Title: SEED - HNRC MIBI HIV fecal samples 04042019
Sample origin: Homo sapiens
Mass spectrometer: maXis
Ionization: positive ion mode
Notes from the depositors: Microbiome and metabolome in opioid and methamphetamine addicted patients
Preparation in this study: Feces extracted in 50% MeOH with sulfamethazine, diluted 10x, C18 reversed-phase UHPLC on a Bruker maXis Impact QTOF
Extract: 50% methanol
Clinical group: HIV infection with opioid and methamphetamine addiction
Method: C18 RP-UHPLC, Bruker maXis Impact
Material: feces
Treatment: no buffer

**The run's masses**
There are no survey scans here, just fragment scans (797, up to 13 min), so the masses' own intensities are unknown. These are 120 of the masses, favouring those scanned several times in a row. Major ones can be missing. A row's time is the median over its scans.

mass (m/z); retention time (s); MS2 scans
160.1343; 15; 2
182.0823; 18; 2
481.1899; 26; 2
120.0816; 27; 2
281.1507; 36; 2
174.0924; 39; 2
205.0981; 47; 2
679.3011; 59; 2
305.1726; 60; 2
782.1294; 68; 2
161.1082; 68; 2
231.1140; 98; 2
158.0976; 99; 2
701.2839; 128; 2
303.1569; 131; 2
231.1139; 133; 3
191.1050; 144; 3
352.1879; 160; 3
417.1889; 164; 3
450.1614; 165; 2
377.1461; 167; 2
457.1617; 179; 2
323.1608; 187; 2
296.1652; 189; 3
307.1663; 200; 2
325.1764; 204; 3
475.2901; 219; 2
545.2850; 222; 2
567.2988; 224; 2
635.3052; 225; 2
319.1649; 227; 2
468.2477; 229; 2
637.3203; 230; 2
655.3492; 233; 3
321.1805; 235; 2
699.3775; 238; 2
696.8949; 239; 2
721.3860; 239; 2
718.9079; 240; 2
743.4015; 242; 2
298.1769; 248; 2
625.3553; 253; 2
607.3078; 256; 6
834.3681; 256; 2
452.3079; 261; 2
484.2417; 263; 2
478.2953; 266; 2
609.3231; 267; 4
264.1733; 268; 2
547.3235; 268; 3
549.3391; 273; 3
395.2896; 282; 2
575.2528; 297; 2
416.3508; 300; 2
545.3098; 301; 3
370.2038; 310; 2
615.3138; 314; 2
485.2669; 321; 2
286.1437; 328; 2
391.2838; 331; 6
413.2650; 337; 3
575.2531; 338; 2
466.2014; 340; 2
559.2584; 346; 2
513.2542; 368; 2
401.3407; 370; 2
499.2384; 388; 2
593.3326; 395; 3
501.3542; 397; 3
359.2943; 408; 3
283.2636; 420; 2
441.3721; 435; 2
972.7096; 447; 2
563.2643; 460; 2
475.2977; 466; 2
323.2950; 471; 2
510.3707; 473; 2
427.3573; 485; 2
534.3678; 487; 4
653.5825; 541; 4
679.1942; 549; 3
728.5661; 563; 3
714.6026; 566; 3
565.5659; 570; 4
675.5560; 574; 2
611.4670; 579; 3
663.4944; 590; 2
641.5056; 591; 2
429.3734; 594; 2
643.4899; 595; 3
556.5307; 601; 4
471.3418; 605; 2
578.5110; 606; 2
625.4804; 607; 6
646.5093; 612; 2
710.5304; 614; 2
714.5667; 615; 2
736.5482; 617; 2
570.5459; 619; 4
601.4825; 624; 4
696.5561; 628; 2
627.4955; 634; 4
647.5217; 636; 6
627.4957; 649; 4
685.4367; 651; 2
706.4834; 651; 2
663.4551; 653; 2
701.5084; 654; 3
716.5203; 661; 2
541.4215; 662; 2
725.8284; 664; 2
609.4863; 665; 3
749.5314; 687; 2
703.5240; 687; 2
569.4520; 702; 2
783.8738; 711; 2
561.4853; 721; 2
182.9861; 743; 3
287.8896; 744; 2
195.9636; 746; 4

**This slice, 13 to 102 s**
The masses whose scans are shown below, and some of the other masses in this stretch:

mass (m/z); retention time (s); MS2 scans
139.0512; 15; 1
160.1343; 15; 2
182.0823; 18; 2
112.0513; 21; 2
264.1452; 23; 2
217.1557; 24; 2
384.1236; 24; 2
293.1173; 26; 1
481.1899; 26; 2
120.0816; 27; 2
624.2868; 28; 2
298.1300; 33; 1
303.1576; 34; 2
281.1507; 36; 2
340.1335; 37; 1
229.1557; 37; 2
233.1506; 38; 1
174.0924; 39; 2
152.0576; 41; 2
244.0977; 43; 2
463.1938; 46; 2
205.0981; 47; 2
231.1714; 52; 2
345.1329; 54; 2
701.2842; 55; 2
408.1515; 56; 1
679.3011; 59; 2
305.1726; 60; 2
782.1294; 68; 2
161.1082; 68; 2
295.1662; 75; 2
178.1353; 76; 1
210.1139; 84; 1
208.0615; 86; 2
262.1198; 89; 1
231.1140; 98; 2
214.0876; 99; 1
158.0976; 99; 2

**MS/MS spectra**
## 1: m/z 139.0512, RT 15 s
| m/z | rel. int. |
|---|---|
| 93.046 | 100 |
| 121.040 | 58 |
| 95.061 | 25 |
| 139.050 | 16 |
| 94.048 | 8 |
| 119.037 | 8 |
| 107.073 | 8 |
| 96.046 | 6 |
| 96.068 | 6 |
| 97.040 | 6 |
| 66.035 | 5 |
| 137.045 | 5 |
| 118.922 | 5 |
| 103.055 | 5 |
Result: [M+H]+ of C6H6N2O2. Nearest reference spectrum Urocanic acid, O=C(O)C=Cc1c[nH]cn1; the fit is partial, so an isomer is as likely.
Fragment ions:
  66.035 = C4H4N+ (C2H3NO2 lost)
  93.046 = C5H5N2+ (CH2O2 lost)
  95.061 = C5H7N2+ (CO2 lost)
  97.040 = C4H5N2O+ (C2H2O lost)
  121.040 = C6H5N2O+ (H2O lost)

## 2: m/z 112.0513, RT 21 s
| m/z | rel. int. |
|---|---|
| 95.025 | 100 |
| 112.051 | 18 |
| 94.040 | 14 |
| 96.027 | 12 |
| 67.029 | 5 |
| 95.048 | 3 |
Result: [M+H]+ of C4H5N3O; best candidate, uncertain: Cytosine, N=c1ccnc(O)[nH]1. Likely class: Diazines.
Candidates for C4H5N3O [M+H]+, with the chance of each:
  Cytosine, N=c1ccnc(O)[nH]1 (0.52)
  4-methanimidoyl-1,3-dihydroimidazol-2-one, N=Cc1c[nH]c(=O)[nH]1 (0.06)
  Isocytosine, Nc1nc(=O)cc[nH]1 (0.06)
  not listed (0.36)
Fragment ions:
  67.029 = C3H3N2+ (CH3NO lost)
  94.040 = C4H4N3+ (H2O lost)
  95.025 = C4H3N2O+ (NH3 lost)
  112.051 = C4H6N3O+ precursor

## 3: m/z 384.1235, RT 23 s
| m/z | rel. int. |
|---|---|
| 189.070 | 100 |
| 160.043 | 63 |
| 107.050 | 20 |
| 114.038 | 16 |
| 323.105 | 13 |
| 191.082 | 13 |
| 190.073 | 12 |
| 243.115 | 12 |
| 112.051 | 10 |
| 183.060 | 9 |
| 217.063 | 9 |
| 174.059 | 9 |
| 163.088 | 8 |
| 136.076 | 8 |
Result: [M+H]+ of C16H21N3O6S; a weak lead is amoxicilloic acid, CC1(C)SC(C(NC(=O)C(N)c2ccc(O)cc2)C(=O)O)NC1C(=O)O or something close to it.
Fragment ions:
  107.050 = C7H7O+
  112.051 = C4H6N3O+
  114.038 = C5H8NS+
  136.076 = C8H10NO+
  160.043 = C6H10NO2S+
  163.088 = C9H11N2O+
  174.059 = C7H12NO2S+
  191.082 = C10H11N2O2+ (C6H11NO4S lost)
  323.105 = C15H19N2O4S+ (CH3NO2 lost)

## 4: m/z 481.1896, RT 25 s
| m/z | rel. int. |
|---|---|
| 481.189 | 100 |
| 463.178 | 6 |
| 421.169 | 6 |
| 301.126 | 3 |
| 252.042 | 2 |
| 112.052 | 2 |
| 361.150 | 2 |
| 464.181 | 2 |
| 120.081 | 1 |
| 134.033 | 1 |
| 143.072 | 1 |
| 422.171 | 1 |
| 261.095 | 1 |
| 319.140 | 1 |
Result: Neutral losses: H2O to 463.178, C2H4O2 to 421.169, C6H10O5 to 319.140, C6H12O6 to 301.126. Formula: undetermined. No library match.

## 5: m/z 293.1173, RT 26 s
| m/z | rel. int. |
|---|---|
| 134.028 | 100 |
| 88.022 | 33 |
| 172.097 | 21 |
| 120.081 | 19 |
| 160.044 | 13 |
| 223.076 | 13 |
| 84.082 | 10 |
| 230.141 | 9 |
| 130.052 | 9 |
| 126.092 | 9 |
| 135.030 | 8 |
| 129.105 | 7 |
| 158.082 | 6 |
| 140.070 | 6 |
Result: C11H21N2O5S+; most likely C11H20N2O5S as [M+H]+. No structure assigned. Likely class: Carboxylic acids and derivatives.
Fragment ions:
  84.082 = C5H10N+
  88.022 = C3H6NS+
  120.081 = C8H10N+
  126.092 = C7H12NO+ (C4H9NO4S lost)
  134.028 = C4H8NO2S+ (C7H13NO3 lost)
  140.070 = C7H10NO2+ (C4H11NO3S lost)
  158.082 = C7H12NO3+ (C4H9NO2S lost)
  160.044 = C6H10NO2S+ (C5H11NO3 lost)
  172.097 = C8H14NO3+ (C3H7NO2S lost)
  223.076 = C7H15N2O4S+ (C4H6O lost)
  230.141 = C11H20NO4+ (HNOS lost)

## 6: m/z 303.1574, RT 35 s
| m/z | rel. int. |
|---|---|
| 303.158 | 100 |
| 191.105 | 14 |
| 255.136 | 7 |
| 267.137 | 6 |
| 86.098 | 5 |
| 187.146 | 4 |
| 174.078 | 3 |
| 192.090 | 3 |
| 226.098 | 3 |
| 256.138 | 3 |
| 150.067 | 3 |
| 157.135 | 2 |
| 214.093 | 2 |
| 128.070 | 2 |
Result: C14H19N6O2+; most likely C14H18N6O2 as [M+H]+. No structure assigned. This scan alone may not settle the call.
Candidates for C14H18N6O2 [M+H]+, with the chance of each:
  Nc1nc(NC2CC2)c2ncn(C=C3CC3(CO)CO)c2n1 (0.25)
  C=CCNc1nc(N)nc2c1ncn2C=C1CC1(CO)CO (0.04)
  not listed (0.71)
Fragment ions:
  86.098 = C5H12N+
  128.070 = C6H10NO2+ (C8H9N5 lost)
  150.067 = C7H8N3O+ (C7H11N3O lost)
  174.078 = C8H8N5+ (C6H11NO2 lost)
  191.105 = C8H11N6+ (C6H8O2 lost)
  226.098 = C13H12N3O+ (CH7N3O lost)
  255.136 = C13H15N6+ (CH4O2 lost)
  267.137 = C14H15N6+ (2 H2O lost)
  303.158 = C14H19N6O2+ precursor

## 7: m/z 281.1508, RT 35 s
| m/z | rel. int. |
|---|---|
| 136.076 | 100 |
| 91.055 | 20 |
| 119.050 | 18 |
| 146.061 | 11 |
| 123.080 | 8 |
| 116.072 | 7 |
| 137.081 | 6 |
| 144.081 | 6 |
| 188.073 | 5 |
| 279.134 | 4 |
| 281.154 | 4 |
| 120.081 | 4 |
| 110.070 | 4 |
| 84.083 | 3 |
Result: [M+H]+ of C14H20N2O4; a weak lead is Tyrosyl-Valine, CC(C)C(NC(=O)C(N)Cc1ccc(O)cc1)C(=O)O or something close to it. Likely class: Carboxylic acids and derivatives.
Fragment ions:
  91.055 = C7H7+ (C7H14N2O4 lost)
  116.072 = C5H10NO2+ (C9H11NO2 lost)
  119.050 = C8H7O+ (C6H14N2O3 lost)
  120.081 = C8H10N+ (C6H11NO4 lost)
  123.080 = C8H11O+ (C6H10N2O3 lost)
  136.076 = C8H10NO+ (C6H11NO3 lost)
  144.081 = C10H10N+ (C4H11NO4 lost)
  146.061 = C9H8NO+ (C5H13NO3 lost)
  188.073 = C11H10NO2+

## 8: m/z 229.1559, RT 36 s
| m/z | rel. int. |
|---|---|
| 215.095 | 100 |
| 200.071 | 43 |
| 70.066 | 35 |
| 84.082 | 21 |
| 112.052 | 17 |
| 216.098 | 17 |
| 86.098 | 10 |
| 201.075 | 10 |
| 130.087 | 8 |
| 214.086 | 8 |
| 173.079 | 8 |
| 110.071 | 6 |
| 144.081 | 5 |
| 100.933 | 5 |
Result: Best ion formula, uncertain: C11H21N2O3+. This scan alone may not settle the call. Some main peaks are unassigned, so the spectrum may be mixed.

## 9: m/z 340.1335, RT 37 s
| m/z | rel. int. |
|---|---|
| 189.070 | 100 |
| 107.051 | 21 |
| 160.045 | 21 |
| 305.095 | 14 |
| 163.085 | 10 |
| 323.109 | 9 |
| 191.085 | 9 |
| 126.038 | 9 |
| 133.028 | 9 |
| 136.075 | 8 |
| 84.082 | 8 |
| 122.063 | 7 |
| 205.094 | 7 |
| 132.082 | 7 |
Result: [M+H]+ of C15H21N3O4S; best candidate, uncertain: CC1(C)SC(CNC(=O)C(N)c2ccc(O)cc2)NC1C(=O)O. Likely class: Carboxylic acids and derivatives.
Candidates for C15H21N3O4S [M+H]+, with the chance of each:
  CC1(C)SC(CNC(=O)C(N)c2ccc(O)cc2)NC1C(=O)O (0.58)
  not listed (0.42)
Fragment ions:
  84.082 = C5H10N+
  122.063 = C4H12NOS+
  126.038 = C6H8NS+
  132.082 = C9H10N+
  133.028 = C8H5O2+
  136.075 = C8H10NO+
  189.070 = C7H13N2O2S+ (C8H9NO2 lost)
  191.085 = C7H15N2O2S+ (C8H7NO2 lost)
  305.095 = C15H17N2O3S+ (H2O + NH3 lost)
  323.109 = C15H19N2O4S+ (NH3 lost)

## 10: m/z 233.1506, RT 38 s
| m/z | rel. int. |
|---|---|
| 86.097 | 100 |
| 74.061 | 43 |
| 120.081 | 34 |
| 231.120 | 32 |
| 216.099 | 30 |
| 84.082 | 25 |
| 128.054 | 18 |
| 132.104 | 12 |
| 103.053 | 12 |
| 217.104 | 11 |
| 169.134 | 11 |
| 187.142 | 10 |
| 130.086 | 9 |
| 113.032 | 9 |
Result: C10H21N2O4+; most likely C10H20N2O4 as [M+H]+. No structure assigned.
Candidates for C10H20N2O4 [M+H]+, with the chance of each:
  Thr-Ile, CCC(C)C(NC(=O)C(N)C(C)O)C(=O)O (0.17)
  Threonylleucine, CC(C)CC(NC(=O)C(N)C(C)O)C(=O)O (0.06)
  not listed (0.77)
Fragment ions:
  74.061 = C3H8NO+ (C7H13NO3 lost)
  84.082 = C5H10N+ (C5H11NO4 lost)
  86.097 = C5H12N+ (C5H9NO4 lost)
  103.053 = C8H7+
  120.081 = C8H10N+
  130.086 = C6H12NO2+ (C4H9NO2 lost)
  169.134 = C9H17N2O+ (CH2O2 + H2O lost)

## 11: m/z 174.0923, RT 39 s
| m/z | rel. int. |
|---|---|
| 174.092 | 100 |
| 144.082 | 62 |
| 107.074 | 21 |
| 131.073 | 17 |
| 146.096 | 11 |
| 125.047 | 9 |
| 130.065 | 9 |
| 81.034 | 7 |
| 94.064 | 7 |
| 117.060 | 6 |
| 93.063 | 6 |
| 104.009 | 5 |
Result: The ion is C11H12NO+.
Candidates, with the chance of each:
  C[n+]1cccc(Cc2ccco2)c1 as [M]+ (in silico) (0.06)
  5-(furan-2-ylmethyl)-2-methylpyridine, Cc1ccc(Cc2ccco2)cn1 as [M+H]+ (0.04)
  not listed (0.90)
Fragment ions:
  81.034 = C5H5O+ (C6H7N lost)
  94.064 = C6H8N+ (C5H4O lost)
  130.065 = C9H8N+ (C2H4O lost)
  144.082 = C10H10N+ (CH2O lost)
  146.096 = C10H12N+ (CO lost)
  174.092 = C11H12NO+ precursor

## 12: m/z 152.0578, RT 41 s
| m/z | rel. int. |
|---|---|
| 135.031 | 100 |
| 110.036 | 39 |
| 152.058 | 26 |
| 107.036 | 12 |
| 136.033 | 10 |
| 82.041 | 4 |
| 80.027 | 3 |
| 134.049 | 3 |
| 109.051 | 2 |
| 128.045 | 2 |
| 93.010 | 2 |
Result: The ion is C5H6N5O+.
Fragment ions:
  107.036 = C4H3N4+ (CH3NO lost)
  110.036 = C4H4N3O+ (CH2N2 lost)
  135.031 = C5H3N4O+ (NH3 lost)
  152.058 = C5H6N5O+ precursor

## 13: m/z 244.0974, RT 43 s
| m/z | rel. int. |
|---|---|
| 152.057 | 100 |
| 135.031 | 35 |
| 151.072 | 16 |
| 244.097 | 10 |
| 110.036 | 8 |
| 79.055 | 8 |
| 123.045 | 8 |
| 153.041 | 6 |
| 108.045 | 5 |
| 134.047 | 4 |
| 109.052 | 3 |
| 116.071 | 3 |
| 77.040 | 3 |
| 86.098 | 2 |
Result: Best ion formula, uncertain: C14H14NO3+. This scan alone may not settle the call. Some main peaks are unassigned, so the spectrum may be mixed.

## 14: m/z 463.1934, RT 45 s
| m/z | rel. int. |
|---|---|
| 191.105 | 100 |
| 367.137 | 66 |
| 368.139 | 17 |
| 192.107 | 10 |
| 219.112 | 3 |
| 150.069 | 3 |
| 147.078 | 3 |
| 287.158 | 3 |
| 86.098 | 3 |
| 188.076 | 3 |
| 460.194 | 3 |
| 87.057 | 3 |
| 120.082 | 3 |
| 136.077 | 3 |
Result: [M+H]+ of C20H26N6O7; a weak lead is O=C(O)C1OC(Nc2nc(NC3CC3)c3ncn(C4C=CC(CO)C4)c3n2)C(O)C(O)C1O or something close to it.
Candidates for C20H26N6O7 [M+H]+, with the chance of each:
  O=C(O)C1OC(Nc2nc(NC3CC3)c3ncn(C4C=CC(CO)C4)c3n2)C(O)C(O)C1O (0.41)
  abacavir 5'-glucuronide, Nc1nc(NC2CC2)c2ncn(C3C=CC(COC4OC(C(=O)O)C(O)C(O)C4O)C3)c2n1 (0.24)
  not listed (0.35)

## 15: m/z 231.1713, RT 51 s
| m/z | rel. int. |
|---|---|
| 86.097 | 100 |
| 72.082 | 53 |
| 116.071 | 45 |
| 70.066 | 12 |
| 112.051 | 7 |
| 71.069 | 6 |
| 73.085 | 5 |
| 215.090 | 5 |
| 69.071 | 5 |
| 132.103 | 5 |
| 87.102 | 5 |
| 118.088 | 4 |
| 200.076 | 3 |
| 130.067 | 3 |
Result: C11H23N2O3+; most likely C11H22N2O3 as [M+H]+. No structure assigned. Likely class: Carboxylic acids and derivatives.
Fragment ions:
  69.071 = C5H9+ (C6H14N2O3 lost)
  70.066 = C4H8N+ (C7H15NO3 lost)
  72.082 = C4H10N+ (C7H13NO3 lost)
  86.097 = C5H12N+ (C6H11NO3 lost)
  116.071 = C5H10NO2+ (C6H13NO lost)
  132.103 = C6H14NO2+ (C5H9NO lost)

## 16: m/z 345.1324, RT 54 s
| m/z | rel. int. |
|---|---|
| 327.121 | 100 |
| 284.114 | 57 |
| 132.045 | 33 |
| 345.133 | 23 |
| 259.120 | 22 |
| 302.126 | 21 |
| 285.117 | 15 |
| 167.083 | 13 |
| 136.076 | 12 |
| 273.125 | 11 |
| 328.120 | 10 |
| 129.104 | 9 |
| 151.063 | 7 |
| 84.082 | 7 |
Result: Neutral losses: H2O to 327.121, HNCO to 302.126. Fragments with one fitting formula: 84.082 C5H10N+. Tentative formulas, best first: C18H18N4NaO2+, score 0.15. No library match.

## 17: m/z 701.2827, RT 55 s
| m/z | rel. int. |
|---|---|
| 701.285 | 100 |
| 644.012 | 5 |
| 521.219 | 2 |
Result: Best ion formula, uncertain: C27H50NaO19+. This ion alone may not settle the call.

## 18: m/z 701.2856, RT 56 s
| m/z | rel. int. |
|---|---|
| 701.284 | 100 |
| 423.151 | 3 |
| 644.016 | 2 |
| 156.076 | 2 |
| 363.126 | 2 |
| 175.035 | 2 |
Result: C27H50NaO19+; most likely C27H50O19 as [M+Na]+. No structure assigned. This ion alone may not settle the call.

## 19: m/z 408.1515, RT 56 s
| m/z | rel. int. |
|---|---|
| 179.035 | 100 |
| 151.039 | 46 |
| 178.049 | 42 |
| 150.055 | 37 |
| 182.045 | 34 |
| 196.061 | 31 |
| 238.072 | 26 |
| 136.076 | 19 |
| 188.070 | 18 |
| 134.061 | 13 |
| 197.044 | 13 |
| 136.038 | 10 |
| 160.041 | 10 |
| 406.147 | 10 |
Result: C16H26NO11+; most likely C16H25NO11 as [M+H]+. No structure assigned.
Candidates for C16H25NO11 [M+H]+, with the chance of each:
  COC1(C(=O)O)CC(O)C(NC(C)=O)C(C(OC(C)=O)C(O)COC(C)=O)O1 (in silico) (0.08)
  COC1(C(=O)O)CC(OC(C)=O)C(NC(C)=O)C(C(O)C(O)COC(C)=O)O1 (0.04)
  not listed (0.88)
Fragment ions:
  134.061 = C8H8NO+
  136.038 = C7H6NO2+
  136.076 = C8H10NO+
  150.055 = C8H8NO2+
  151.039 = C8H7O3+
  160.041 = C9H6NO2+
  178.049 = C9H8NO3+
  179.035 = C9H7O4+
  182.045 = C8H8NO4+
  188.070 = C11H10NO2+
  196.061 = C9H10NO4+
  197.044 = C9H9O5+

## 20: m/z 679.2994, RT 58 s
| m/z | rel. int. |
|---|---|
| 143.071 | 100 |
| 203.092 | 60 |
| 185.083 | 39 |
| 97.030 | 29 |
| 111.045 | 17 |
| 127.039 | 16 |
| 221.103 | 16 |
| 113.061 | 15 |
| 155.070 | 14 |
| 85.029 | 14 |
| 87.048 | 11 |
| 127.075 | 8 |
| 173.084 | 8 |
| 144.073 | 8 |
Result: Comes out with scan 18, and together they fit one molecule, C27H50O19, as [M+Na]+ there and [M+H]+ here. That would make the ion C27H51O19+.
Fragment ions:
  85.029 = C4H5O2+
  97.030 = C5H5O2+
  111.045 = C6H7O2+
  113.061 = C6H9O2+
  127.039 = C6H7O3+
  127.075 = C7H11O2+
  143.071 = C7H11O3+
  155.070 = C8H11O3+
  185.083 = C9H13O4+
  203.092 = C9H15O5+
  221.103 = C9H17O6+

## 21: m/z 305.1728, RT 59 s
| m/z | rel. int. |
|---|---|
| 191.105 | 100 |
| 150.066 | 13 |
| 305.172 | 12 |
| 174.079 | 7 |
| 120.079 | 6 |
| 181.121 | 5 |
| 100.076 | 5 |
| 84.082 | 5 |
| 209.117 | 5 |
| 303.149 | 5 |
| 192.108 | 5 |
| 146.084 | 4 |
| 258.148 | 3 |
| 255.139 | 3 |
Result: Best ion formula, uncertain: C14H21N6O2+.
Candidates for C14H20N6O2 [M+H]+, with the chance of each:
  Nc1nc(NC2CC2)c2ncn(C3CC(O)C(CO)C3)c2n1 (0.10)
  Nc1nc(NC2CC2)c2ncn(C3CC(CO)CC3O)c2n1 (0.04)
  not listed (0.86)
Fragment ions:
  84.082 = C5H10N+
  100.076 = C5H10NO+
  150.066 = C7H8N3O+ (C7H13N3O lost)
  174.079 = C8H8N5+ (C6H13NO2 lost)
  191.105 = C8H11N6+ (C6H10O2 lost)
  305.172 = C14H21N6O2+ precursor

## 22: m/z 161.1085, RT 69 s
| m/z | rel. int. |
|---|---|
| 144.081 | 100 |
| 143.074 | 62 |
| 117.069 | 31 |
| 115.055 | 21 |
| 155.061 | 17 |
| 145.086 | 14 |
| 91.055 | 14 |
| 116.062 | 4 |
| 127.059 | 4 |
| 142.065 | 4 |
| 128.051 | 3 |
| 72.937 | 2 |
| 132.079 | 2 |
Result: [M+H]+ of C10H12N2, probably Tryptamine, NCCc1c[nH]c2ccccc12. Likely class: Indoles and derivatives.
Candidates for C10H12N2 [M+H]+, with the chance of each:
  Tryptamine, NCCc1c[nH]c2ccccc12 (0.83)
  not listed (0.17)
Fragment ions:
  91.055 = C7H7+ (C3H6N2 lost)
  115.055 = C9H7+ (CH6N2 lost)
  117.069 = C9H9+ (CH4N2 lost)
  144.081 = C10H10N+ (NH3 lost)

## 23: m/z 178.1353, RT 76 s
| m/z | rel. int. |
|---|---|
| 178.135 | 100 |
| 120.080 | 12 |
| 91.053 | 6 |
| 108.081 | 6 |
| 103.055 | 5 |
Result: C10H16N3+; most likely C10H15N3 as [M+H]+. No structure assigned.
Candidates for C10H15N3 [M+H]+, with the chance of each:
  CC(N)=NCc1cccc(CN)c1 (0.44)
  not listed (0.56)
Fragment ions:
  91.053 = C7H7+ (C3H9N3 lost)
  103.055 = C8H7+ (C2H9N3 lost)
  108.081 = C7H10N+ (C3H6N2 lost)
  120.080 = C8H10N+ (C2H6N2 lost)
  178.135 = C10H16N3+ precursor

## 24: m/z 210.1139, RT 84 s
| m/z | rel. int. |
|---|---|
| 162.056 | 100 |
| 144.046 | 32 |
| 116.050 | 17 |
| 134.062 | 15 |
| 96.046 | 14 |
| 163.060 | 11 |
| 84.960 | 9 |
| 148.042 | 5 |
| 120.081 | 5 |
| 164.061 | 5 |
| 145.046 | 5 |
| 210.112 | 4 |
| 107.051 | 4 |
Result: The ion is C11H16NO3+.
Fragment ions:
  96.046 = C5H6NO+ (C6H10O2 lost)
  107.051 = C7H7O+ (C4H9NO2 lost)
  116.050 = C8H6N+
  120.081 = C8H10N+ (C3H6O3 lost)
  134.062 = C8H8NO+ (C3H8O2 lost)
  144.046 = C9H6NO+
  162.056 = C9H8NO2+
  210.112 = C11H16NO3+ precursor

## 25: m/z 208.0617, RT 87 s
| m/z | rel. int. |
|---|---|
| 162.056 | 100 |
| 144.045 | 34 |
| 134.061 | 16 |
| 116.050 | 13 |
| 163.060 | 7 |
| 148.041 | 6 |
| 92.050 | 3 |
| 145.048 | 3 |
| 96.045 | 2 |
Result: C10H10NO4+; most likely C10H9NO4 as [M+H]+. No structure assigned. This scan alone may not settle the call.
Candidates for C10H9NO4 [M+H]+, with the chance of each:
  2-(7-hydroxy-2-oxo-1,3-dihydroindol-3-yl)acetic acid, O=C(O)CC1C(=O)Nc2c(O)cccc21 (0.12)
  2-(6-hydroxy-2-oxo-1,3-dihydroindol-3-yl)acetic acid, O=C(O)CC1C(=O)Nc2cc(O)ccc21 (0.04)
  2-(5-hydroxy-2-oxo-1,3-dihydroindol-3-yl)acetic acid, O=C(O)CC1C(=O)Nc2ccc(O)cc21 (in silico) (0.03)
  not listed (0.81)
Fragment ions:
  116.050 = C8H6N+ (C2H4O4 lost)
  134.061 = C8H8NO+ (C2H2O3 lost)
  144.045 = C9H6NO+ (CH2O2 + H2O lost)
  148.041 = C8H6NO2+ (C2H4O2 lost)
  162.056 = C9H8NO2+ (CH2O2 lost)

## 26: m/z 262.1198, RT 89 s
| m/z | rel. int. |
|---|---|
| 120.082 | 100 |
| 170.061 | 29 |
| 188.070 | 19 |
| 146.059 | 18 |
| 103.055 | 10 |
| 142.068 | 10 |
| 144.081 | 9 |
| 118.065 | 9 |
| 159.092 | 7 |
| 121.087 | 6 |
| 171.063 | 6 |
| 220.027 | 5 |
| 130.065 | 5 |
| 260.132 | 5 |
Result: C13H16N3O3+; most likely C13H15N3O3 as [M+H]+. No structure assigned.
Candidates for C13H15N3O3 [M+H]+, with the chance of each:
  Glycyl-tryptophan, NCC(=O)NC(Cc1c[nH]c2ccccc12)C(=O)O (0.36)
  not listed (0.64)
Fragment ions:
  103.055 = C8H7+ (C5H9N3O3 lost)
  118.065 = C8H8N+ (C5H8N2O3 lost)
  120.082 = C8H10N+ (C5H6N2O3 lost)
  130.065 = C9H8N+ (C4H8N2O3 lost)
  144.081 = C10H10N+ (C3H6N2O3 lost)
  146.059 = C9H8NO+ (C4H8N2O2 lost)
  159.092 = C10H11N2+ (C3H5NO3 lost)
  170.061 = C11H8NO+ (C2H8N2O2 lost)
  188.070 = C11H10NO2+ (C2H6N2O lost)

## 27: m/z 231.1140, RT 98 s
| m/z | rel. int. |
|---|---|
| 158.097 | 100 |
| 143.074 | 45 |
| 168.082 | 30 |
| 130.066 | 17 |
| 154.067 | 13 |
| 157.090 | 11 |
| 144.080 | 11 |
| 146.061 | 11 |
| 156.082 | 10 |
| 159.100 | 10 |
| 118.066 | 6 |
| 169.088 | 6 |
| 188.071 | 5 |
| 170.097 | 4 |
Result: [M+H]+ of Tetrahydroharman-3-carboxylic acid (C13H14N2O2); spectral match. CC1NC(C(=O)O)Cc2c1[nH]c1ccccc21.
Fragment ions:
  118.066 = C8H8N+ (C5H7NO2 lost)
  130.066 = C9H8N+ indolylmethyl (quinolinium)
  146.061 = C9H8NO+ (C4H7NO lost)
  154.067 = C11H8N+ (C2H7NO2 lost)
  156.082 = C11H10N+ (C2H5NO2 lost)
  158.097 = C11H12N+ (C2H3NO2 lost)
  168.082 = C12H10N+ (CH5NO2 lost)
  170.097 = C12H12N+ (CH3NO2 lost)
  188.071 = C11H10NO2+ (C2H5N lost)

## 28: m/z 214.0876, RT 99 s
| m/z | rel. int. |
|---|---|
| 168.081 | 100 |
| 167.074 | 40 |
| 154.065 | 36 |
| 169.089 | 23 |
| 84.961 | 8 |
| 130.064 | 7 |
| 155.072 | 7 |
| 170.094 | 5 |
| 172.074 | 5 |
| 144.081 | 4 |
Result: Comes out with scan 27, and together they fit one molecule, C13H14N2O2, as [M+H]+ there and [M+H-NH3]+ here. That would make the ion C13H12NO2+.
Candidates for C13H11NO2 [M+H]+, with the chance of each:
  5-(1H-indol-3-yl)penta-2,4-dienoic acid, O=C(O)C=CC=Cc1c[nH]c2ccccc12 (0.06)
  2-(3H-pyrrolo[1,2-a]indol-3-yl)acetic acid, O=C(O)CC1C=Cn2c1cc1ccccc12 (0.05)
  not listed (0.89)
Fragment ions:
  130.064 = C9H8N+ (C4H4O2 lost)
  144.081 = C10H10N+ (C3H2O2 lost)
  154.065 = C11H8N+ (C2H4O2 lost)
  168.081 = C12H10N+ (CH2O2 lost)

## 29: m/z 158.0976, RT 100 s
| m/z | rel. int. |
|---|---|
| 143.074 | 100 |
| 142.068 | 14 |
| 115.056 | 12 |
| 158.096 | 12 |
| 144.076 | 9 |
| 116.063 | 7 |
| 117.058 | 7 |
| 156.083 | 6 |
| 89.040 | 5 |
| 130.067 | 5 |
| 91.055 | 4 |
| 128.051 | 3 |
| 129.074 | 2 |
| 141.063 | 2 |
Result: The ion is C11H12N+. May be an in-source fragment.
Fragment ions:
  89.040 = C7H5+ (C4H7N lost)
  115.056 = C9H7+ (C2H5N lost)
  130.067 = C9H8N+ (C2H4 lost)
  158.096 = C11H12N+ precursor

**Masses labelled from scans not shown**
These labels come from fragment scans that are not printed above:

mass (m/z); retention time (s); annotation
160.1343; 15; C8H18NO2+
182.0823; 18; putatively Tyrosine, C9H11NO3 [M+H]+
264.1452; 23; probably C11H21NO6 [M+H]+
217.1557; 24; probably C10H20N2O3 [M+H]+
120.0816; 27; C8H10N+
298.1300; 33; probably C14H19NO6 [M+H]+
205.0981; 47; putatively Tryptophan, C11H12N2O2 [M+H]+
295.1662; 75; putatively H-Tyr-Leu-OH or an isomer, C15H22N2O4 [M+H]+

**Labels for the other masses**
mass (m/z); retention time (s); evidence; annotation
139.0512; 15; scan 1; tentatively Urocanic acid or an isomer, C6H6N2O2 [M+H]+
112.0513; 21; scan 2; tentatively Cytosine, C4H5N3O [M+H]+
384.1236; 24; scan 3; tentatively amoxicilloic acid or an isomer, C16H21N3O6S [M+H]+
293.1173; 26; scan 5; probably C11H20N2O5S [M+H]+
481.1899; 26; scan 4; not assigned
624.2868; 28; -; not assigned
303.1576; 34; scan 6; probably C14H18N6O2 [M+H]+
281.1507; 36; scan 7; tentatively Tyrosyl-Valine or an isomer, C14H20N2O4 [M+H]+
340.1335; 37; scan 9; tentatively CC1(C)SC(CNC(=O)C(N)c2ccc(O)cc2)NC1C(=O)O, C15H21N3O4S [M+H]+
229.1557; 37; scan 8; tentatively C11H21N2O3+ (the spectrum may be mixed)
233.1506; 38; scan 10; probably C10H20N2O4 [M+H]+
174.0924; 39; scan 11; C11H12NO+
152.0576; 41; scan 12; C5H6N5O+
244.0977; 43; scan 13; tentatively C14H14NO3+ (the spectrum may be mixed)
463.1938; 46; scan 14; tentatively O=C(O)C1OC(Nc2nc(NC3CC3)c3ncn(C4C=CC(CO)C4)c3n2)C(O)C(O)C1O or an isomer, C20H26N6O7 [M+H]+
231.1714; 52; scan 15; probably C11H22N2O3 [M+H]+
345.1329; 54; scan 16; not assigned
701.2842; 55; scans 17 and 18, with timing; probably [M+Na]+ of the molecule that gives 679.3011 (C27H50O19)
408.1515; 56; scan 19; probably C16H25NO11 [M+H]+
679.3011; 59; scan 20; probably C27H50O19 [M+H]+
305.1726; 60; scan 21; tentatively C14H21N6O2+
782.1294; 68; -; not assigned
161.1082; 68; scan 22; likely Tryptamine, C10H12N2 [M+H]+
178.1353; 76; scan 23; probably C10H15N3 [M+H]+
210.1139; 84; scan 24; C11H16NO3+
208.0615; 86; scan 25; probably C10H9NO4 [M+H]+
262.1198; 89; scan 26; probably C13H15N3O3 [M+H]+
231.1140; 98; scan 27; putatively Tetrahydroharman-3-carboxylic acid, C13H14N2O2 [M+H]+
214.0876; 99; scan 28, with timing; probably [M+H-NH3]+ of the molecule that gives 231.1140 (putatively Tetrahydroharman-3-carboxylic acid)
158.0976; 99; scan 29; C11H12N+

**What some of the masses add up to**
- At 59 s, 2 masses probably come from one molecule, C27H50O19: 679.3011 [M+H]+ and 701.2842 [M+Na]+.
- At 98 s, 2 masses probably come from one molecule, putatively Tetrahydroharman-3-carboxylic acid (C13H14N2O2): 231.1140 [M+H]+ and 214.0876 [M+H-NH3]+.